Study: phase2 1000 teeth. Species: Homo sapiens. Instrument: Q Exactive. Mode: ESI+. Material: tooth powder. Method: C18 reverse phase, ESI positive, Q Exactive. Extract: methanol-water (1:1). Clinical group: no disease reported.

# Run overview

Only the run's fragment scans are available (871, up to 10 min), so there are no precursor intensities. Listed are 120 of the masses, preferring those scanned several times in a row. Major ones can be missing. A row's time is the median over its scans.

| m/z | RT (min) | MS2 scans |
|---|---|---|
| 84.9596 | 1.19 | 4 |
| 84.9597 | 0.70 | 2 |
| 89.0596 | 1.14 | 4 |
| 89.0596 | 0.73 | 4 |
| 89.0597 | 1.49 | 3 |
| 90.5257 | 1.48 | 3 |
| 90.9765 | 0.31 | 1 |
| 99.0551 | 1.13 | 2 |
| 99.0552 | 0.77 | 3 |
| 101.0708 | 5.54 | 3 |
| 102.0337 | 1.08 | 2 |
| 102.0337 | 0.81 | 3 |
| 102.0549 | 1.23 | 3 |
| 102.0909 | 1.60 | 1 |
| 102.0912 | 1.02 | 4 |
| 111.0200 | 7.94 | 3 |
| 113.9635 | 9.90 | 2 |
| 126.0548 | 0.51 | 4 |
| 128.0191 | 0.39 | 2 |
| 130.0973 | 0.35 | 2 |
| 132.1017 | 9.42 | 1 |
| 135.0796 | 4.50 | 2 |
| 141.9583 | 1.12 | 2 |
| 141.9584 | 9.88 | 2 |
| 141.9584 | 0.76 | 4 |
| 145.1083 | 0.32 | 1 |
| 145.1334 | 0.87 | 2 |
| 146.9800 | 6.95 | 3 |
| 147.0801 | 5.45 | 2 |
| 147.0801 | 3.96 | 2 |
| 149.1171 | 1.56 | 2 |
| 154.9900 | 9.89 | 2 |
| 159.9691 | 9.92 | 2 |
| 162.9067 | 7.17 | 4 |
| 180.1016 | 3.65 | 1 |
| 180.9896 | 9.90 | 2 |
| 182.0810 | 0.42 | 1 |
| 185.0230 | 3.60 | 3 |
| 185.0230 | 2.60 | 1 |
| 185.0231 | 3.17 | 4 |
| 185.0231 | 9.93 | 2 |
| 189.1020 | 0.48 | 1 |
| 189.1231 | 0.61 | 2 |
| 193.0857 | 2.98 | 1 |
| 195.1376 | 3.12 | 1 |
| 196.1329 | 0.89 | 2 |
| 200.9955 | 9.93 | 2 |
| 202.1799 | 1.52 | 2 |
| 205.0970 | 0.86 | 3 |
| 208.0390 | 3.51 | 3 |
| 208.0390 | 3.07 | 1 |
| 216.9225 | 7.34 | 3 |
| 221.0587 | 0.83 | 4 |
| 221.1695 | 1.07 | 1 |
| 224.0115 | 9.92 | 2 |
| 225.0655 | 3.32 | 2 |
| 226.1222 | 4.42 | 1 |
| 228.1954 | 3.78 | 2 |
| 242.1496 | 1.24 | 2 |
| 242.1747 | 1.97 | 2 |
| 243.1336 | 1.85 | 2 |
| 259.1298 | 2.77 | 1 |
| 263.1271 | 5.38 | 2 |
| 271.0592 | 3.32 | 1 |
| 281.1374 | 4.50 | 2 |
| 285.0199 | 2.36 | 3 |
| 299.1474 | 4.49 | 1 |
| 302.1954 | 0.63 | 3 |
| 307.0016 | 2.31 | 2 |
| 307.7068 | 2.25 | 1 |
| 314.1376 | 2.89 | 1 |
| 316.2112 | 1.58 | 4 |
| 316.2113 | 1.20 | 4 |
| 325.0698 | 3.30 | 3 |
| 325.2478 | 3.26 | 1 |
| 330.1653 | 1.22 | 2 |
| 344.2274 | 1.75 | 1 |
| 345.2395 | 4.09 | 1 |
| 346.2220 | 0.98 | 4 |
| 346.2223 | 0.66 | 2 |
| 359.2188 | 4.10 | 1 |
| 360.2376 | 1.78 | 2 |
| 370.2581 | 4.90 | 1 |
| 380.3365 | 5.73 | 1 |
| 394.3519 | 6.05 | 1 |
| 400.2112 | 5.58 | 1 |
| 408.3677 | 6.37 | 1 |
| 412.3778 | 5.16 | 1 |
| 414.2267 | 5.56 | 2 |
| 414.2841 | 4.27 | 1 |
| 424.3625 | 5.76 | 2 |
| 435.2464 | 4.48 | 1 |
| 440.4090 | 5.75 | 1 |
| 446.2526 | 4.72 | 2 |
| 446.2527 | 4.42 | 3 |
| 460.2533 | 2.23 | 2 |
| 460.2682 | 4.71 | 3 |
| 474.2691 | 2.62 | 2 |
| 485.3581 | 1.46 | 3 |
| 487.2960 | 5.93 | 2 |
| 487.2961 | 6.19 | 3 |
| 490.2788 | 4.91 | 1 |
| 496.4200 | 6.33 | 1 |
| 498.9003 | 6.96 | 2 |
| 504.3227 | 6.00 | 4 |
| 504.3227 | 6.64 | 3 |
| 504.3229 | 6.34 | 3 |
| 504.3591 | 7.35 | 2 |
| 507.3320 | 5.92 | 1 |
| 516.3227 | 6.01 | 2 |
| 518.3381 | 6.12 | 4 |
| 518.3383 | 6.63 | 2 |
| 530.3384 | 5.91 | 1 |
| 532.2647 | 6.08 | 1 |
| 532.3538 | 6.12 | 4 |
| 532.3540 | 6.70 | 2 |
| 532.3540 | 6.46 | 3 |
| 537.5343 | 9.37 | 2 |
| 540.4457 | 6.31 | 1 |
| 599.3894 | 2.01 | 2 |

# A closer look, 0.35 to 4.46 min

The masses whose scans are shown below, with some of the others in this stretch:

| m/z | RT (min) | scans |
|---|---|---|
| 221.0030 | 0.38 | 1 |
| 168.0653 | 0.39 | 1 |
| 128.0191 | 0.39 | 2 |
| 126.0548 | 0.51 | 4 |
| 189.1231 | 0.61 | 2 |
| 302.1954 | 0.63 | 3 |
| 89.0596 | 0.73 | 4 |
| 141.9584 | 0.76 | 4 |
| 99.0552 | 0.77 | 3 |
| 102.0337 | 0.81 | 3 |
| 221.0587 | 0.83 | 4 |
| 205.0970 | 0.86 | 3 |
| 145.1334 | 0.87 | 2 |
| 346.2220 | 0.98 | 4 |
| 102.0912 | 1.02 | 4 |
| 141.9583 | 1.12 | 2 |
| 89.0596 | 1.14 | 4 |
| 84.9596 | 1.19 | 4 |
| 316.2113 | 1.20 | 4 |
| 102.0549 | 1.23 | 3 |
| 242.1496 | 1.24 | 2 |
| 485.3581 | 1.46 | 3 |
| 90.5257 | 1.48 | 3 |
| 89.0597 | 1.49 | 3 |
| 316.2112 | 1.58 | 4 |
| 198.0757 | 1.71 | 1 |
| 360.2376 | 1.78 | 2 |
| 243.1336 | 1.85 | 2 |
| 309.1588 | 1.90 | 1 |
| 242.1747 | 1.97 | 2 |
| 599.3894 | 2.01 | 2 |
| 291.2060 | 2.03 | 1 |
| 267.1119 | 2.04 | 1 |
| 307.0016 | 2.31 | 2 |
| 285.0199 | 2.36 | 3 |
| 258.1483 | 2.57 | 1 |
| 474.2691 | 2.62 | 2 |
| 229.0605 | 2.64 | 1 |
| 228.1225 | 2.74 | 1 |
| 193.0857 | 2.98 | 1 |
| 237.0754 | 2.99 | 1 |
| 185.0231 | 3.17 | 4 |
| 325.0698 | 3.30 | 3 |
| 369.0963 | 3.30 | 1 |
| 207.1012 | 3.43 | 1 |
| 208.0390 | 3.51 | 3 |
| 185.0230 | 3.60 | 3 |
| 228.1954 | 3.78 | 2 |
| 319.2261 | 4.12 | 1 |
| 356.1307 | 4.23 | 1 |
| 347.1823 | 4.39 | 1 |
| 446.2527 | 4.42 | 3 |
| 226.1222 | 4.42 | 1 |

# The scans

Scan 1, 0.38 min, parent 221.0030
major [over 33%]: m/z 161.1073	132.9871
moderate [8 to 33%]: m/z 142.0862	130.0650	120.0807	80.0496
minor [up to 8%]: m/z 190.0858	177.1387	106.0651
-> No confident formula. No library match.

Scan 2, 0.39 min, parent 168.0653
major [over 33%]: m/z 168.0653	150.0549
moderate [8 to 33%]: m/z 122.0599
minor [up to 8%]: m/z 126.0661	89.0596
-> Ion C8H10NO3+, likely [M+H]+ of C8H9NO3; structure open. Estimated probability 0.98.
Possible structures for C8H9NO3 [M+H]+ (probability): 0.28 Pyridoxal, Cc1ncc(CO)c(C=O)c1O; 0.06 3-(5-hydroxy-2-pyridinyl)propanoic acid, O=C(O)CCc1ccc(O)cn1; 0.06 3-(3-hydroxy-2-pyridinyl)propanoic acid, O=C(O)CCc1ncccc1O; 0.60 other
Annotated peaks: 122.0599: C7H8NO+; 150.0549: C8H8NO2+; 168.0653: C8H10NO3+ (precursor)

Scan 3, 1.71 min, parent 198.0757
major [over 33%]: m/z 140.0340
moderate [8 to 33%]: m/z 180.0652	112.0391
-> Ion C9H12NO4+, likely [M+H]+ of C9H11NO4; structure open. Estimated probability 1.00. Class: Pyridines and derivatives.
Possible structures for C9H11NO4 [M+H]+ (probability): 0.17 O=C(OCCCO)c1cccnc1O (in silico); 0.83 other
Annotated peaks: 112.0391: C5H6NO2+; 140.0340: C6H6NO3+; 180.0652: C9H10NO3+

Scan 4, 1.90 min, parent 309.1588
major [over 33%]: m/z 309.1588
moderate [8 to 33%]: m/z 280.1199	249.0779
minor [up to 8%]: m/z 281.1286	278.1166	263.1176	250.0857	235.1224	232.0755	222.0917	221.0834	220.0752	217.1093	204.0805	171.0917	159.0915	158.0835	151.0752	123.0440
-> Ion C19H21N2O2+, likely [M+H]+ of C19H20N2O2; structure open. Estimated probability 0.81.
Annotated peaks: 123.0440: C7H7O2+; 151.0752: C9H11O2+; 158.0835: C10H10N2+•; 159.0915: C10H11N2+; 171.0917: C11H11N2+; 204.0805: C15H10N+; 217.1093: C13H15NO2+•; 220.0752: C15H10NO+; 221.0834: C15H11NO+•; 222.0917: C15H12NO+; 232.0755: C16H10NO+; 235.1224: C16H15N2+; 249.0779: C16H11NO2+•; 250.0857: C16H12NO2+; 263.1176: C17H15N2O+; 278.1166: C18H16NO2+; 280.1199: C17H16N2O2+•; 281.1286: C17H17N2O2+; 309.1588: C19H21N2O2+ (precursor)

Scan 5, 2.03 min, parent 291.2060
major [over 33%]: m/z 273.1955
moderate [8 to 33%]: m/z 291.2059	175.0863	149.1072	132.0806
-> Ion C17H27N2O2+, likely [M+H]+ of C17H26N2O2; structure open. Estimated probability 1.00. Class: Pyridines and derivatives.
Annotated peaks: 132.0806: C9H10N+; 149.1072: C9H13N2+; 175.0863: C10H11N2O+; 273.1955: C17H25N2O+; 291.2059: C17H27N2O2+ (precursor)

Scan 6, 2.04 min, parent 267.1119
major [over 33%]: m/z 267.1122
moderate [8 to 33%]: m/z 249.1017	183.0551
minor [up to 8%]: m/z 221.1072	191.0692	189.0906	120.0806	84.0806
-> The ion is C16H15N2O2+. Estimated probability 1.00.
Annotated peaks: 120.0806: C8H10N+; 183.0551: C11H7N2O+; 189.0906: C12H13O2+; 221.1072: C15H13N2+; 249.1017: C16H13N2O+; 267.1122: C16H15N2O2+ (precursor)

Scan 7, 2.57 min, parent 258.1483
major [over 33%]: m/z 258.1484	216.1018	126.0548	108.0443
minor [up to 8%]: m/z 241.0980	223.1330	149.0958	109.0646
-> Ion C16H20NO2+, likely [M+H]+ of C16H19NO2; structure open. Estimated probability 0.82.
Annotated peaks: 108.0443: C6H6NO+; 109.0646: C7H9O+; 126.0548: C6H8NO2+; 149.0958: C10H13O+; 216.1018: C13H14NO2+; 258.1484: C16H20NO2+ (precursor)

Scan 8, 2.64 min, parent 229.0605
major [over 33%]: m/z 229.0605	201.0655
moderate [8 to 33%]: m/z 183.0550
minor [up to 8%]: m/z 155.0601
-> Ion C12H9N2O3+, likely [M+H]+ of C12H8N2O3; structure open. Estimated probability 1.00.
Possible structures for C12H8N2O3 [M+H]+ (probability): 0.15 1-hydroxy-9H-pyrido[3,4-b]indole-3-carboxylic acid, O=C(O)c1cc2c([nH]c3ccccc32)c(O)n1; 0.03 4-oxo-1,5-dihydropyrido[3,2-b]indole-2-carboxylic acid, O=C(O)c1cc(=O)c2[nH]c3ccccc3c2[nH]1; 0.82 other
Annotated peaks: 155.0601: C10H7N2+; 183.0550: C11H7N2O+; 201.0655: C11H9N2O2+; 229.0605: C12H9N2O3+ (precursor)

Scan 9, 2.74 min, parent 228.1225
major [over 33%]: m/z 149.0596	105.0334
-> The ion is C11H18NO4+. Estimated probability 1.00. Class: Benzene and substituted derivatives.
Annotated peaks: 105.0334: C7H5O+; 149.0596: C9H9O2+

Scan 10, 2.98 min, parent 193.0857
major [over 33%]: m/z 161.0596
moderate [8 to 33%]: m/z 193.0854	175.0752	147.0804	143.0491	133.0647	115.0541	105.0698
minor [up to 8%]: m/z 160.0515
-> Likely Dehydrozingerone, COc1cc(C=CC(C)=O)ccc1O (C11H12O3, [M+H]+). Estimated probability 0.75. Class: Cinnamic acids and derivatives.
Possible structures for C11H12O3 [M+H]+ (probability): 0.75 Dehydrozingerone, COc1cc(C=CC(C)=O)ccc1O; 0.03 4-(3-hydroxy-4-methoxyphenyl)but-3-en-2-one, COc1ccc(C=CC(C)=O)cc1O; 0.22 other
Annotated peaks: 105.0698: C8H9+; 115.0541: C9H7+; 133.0647: C9H9O+; 143.0491: C10H7O+; 147.0804: C10H11O+; 161.0596: C10H9O2+; 175.0752: C11H11O2+; 193.0854: C11H13O3+ (precursor)

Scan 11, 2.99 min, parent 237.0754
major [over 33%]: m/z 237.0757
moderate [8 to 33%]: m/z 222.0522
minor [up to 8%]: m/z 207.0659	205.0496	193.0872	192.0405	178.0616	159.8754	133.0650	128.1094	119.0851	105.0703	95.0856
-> Ion C12H13O5+, likely [M+H]+ of C12H12O5; structure open. Estimated probability 0.86.
Possible structures for C12H12O5 [M+H]+ (probability): 0.12 COc1c(O)c(C)c2oc(C)cc(=O)c2c1O; 0.05 Stellatin, COc1cc2oc(C)cc(=O)c2c(O)c1OC; 0.04 4,5-dihydroxy-7-methoxy-3,6-dimethylchromen-2-one, COc1cc2oc(=O)c(C)c(O)c2c(O)c1C; 0.79 other
Annotated peaks: 105.0703: C8H9+; 119.0851: C9H11+; 133.0650: C9H9O+; 205.0496: C11H9O4+; 207.0659: C11H11O4+; 222.0522: C11H10O5+•; 237.0757: C12H13O5+ (precursor)

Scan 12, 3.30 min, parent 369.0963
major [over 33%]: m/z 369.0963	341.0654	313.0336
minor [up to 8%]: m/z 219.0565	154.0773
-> The ion is C20H17O7+. Estimated probability 0.97.
Annotated peaks: 313.0336: C16H9O7+; 341.0654: C18H13O7+; 369.0963: C20H17O7+ (precursor)

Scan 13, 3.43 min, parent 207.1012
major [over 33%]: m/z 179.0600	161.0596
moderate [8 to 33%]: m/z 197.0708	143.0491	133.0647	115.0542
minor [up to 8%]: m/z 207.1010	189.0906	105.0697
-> The ion is C12H15O3+. Estimated probability 1.00.
Annotated peaks: 105.0697: C8H9+; 115.0542: C9H7+; 133.0647: C9H9O+; 143.0491: C10H7O+; 161.0596: C10H9O2+; 189.0906: C12H13O2+; 207.1010: C12H15O3+ (precursor)

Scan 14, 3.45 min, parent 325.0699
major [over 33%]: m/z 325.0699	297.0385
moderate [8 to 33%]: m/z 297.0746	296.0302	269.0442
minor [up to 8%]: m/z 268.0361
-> The ion is C18H13O6+. Estimated probability 0.98.
Annotated peaks: 269.0442: C15H9O5+; 297.0385: C16H9O6+; 297.0746: C17H13O5+; 325.0699: C18H13O6+ (precursor)

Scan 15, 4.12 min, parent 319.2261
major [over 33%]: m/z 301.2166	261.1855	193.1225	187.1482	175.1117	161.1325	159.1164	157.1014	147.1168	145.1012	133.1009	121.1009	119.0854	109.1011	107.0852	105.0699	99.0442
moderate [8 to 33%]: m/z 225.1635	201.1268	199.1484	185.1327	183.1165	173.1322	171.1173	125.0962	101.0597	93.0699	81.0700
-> The ion is C20H31O3+. Estimated probability 1.00.
Annotated peaks: 81.0700: C6H9+; 93.0699: C7H9+; 99.0442: C5H7O2+; 101.0597: C5H9O2+; 105.0699: C8H9+; 107.0852: C8H11+; 109.1011: C8H13+; 119.0854: C9H11+; 121.1009: C9H13+; 125.0962: C8H13O+; 133.1009: C10H13+; 145.1012: C11H13+; 147.1168: C11H15+; 157.1014: C12H13+; 159.1164: C12H15+; 161.1325: C12H17+; 171.1173: C13H15+; 173.1322: C13H17+; 175.1117: C12H15O+; 185.1327: C14H17+; 187.1482: C14H19+; 193.1225: C12H17O2+; 199.1484: C15H19+; 201.1268: C14H17O+; 225.1635: C17H21+; 261.1855: C17H25O2+; 301.2166: C20H29O2+

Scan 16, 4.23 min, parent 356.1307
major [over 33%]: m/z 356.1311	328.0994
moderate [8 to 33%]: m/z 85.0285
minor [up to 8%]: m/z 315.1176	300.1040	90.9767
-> Precursor loses C2H4 to 328.0994. Small ions: 85.0285 C4H5O2+. No confident formula. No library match.

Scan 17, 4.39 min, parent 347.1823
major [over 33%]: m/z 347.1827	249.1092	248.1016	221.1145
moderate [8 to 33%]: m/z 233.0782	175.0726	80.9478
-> Tentative composition C18H28NaO5+. Estimated probability 0.66.
Annotated peaks: 175.0726: C9H12NaO2+; 221.1145: C11H18NaO3+; 233.0782: C11H14NaO4+; 248.1016: C12H17NaO4+•; 249.1092: C12H18NaO4+; 347.1827: C18H28NaO5+ (precursor)

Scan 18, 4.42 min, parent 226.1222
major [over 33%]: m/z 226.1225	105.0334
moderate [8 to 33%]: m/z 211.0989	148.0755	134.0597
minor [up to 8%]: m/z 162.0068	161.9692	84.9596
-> Likely [4-(dimethylamino)phenyl]-phenylmethanone, CN(C)c1ccc(C(=O)c2ccccc2)cc1 (C15H15NO, [M+H]+). Estimated probability 0.72. Class: Benzene and substituted derivatives.
Possible structures for C15H15NO [M+H]+ (probability): 0.72 [4-(dimethylamino)phenyl]-phenylmethanone, CN(C)c1ccc(C(=O)c2ccccc2)cc1; 0.28 other
Annotated peaks: 105.0334: C7H5O+ benzoyl; 134.0597: C8H8NO+; 148.0755: C9H10NO+ (*C(=O)c1ccc(N(C)C)cc1); 211.0989: C14H13NO+•; 226.1225: C15H16NO+ (precursor)

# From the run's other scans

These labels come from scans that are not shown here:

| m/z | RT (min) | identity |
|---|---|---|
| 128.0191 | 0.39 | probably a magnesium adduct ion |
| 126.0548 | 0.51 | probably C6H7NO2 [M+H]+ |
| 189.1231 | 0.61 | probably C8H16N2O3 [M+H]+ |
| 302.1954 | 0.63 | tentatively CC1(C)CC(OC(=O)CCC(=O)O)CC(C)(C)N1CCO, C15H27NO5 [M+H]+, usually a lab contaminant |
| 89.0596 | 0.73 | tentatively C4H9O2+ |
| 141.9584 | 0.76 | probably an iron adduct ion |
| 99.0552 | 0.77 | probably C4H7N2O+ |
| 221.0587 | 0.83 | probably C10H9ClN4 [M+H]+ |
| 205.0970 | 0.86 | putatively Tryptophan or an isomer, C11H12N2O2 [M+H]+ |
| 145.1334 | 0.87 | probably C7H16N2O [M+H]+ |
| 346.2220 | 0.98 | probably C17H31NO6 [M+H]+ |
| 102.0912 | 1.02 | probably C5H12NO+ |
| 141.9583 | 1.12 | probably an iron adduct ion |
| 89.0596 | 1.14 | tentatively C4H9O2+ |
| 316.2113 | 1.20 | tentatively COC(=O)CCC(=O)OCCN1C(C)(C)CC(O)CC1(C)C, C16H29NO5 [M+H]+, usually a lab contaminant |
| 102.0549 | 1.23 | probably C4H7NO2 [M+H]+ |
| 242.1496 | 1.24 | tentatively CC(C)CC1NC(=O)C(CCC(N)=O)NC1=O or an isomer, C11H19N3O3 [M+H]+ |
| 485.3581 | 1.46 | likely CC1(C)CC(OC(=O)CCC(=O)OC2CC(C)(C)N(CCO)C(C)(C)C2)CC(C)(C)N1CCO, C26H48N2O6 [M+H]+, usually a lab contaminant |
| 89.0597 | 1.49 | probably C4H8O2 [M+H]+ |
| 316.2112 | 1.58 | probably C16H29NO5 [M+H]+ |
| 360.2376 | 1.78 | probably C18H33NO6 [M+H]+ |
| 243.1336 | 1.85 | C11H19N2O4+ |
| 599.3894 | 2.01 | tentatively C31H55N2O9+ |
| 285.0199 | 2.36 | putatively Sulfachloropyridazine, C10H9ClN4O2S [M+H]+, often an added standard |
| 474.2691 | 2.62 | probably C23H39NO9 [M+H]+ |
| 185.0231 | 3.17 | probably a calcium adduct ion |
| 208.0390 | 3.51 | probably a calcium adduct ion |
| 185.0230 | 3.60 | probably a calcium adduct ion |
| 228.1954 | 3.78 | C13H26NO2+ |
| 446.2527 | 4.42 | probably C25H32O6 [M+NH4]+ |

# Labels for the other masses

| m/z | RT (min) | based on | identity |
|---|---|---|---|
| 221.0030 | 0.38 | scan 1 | unknown |
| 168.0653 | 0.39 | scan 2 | probably C8H9NO3 [M+H]+ |
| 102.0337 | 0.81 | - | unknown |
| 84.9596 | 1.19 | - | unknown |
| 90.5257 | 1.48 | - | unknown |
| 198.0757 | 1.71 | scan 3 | probably C9H11NO4 [M+H]+ |
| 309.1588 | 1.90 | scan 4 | probably C19H20N2O2 [M+H]+ |
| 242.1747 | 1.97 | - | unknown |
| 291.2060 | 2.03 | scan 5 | probably C17H26N2O2 [M+H]+ |
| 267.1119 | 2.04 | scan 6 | C16H15N2O2+ |
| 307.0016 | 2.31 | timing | probably [M+Na]+ of the molecule that gives 285.0199 (putatively Sulfachloropyridazine), often an added standard |
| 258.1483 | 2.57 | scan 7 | probably C16H19NO2 [M+H]+ |
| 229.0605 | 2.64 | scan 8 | probably C12H8N2O3 [M+H]+ |
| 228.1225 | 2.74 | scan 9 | C11H18NO4+ |
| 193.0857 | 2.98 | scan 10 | likely Dehydrozingerone, C11H12O3 [M+H]+ |
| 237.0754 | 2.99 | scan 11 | probably C12H12O5 [M+H]+ |
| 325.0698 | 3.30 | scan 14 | C18H13O6+ |
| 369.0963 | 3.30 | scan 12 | C20H17O7+ |
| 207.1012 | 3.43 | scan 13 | C12H15O3+ |
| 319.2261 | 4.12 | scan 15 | C20H31O3+ |
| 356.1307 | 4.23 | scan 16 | unknown |
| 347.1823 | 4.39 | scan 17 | tentatively C18H28NaO5+ |
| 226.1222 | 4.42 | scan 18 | likely [4-(dimethylamino)phenyl]-phenylmethanone, C15H15NO [M+H]+, usually a lab contaminant |

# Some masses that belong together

- At 2.36 min, 2 masses probably come from one molecule, putatively Sulfachloropyridazine (C10H9ClN4O2S), often an added standard: 285.0199 [M+H]+ and 307.0016 [M+Na]+.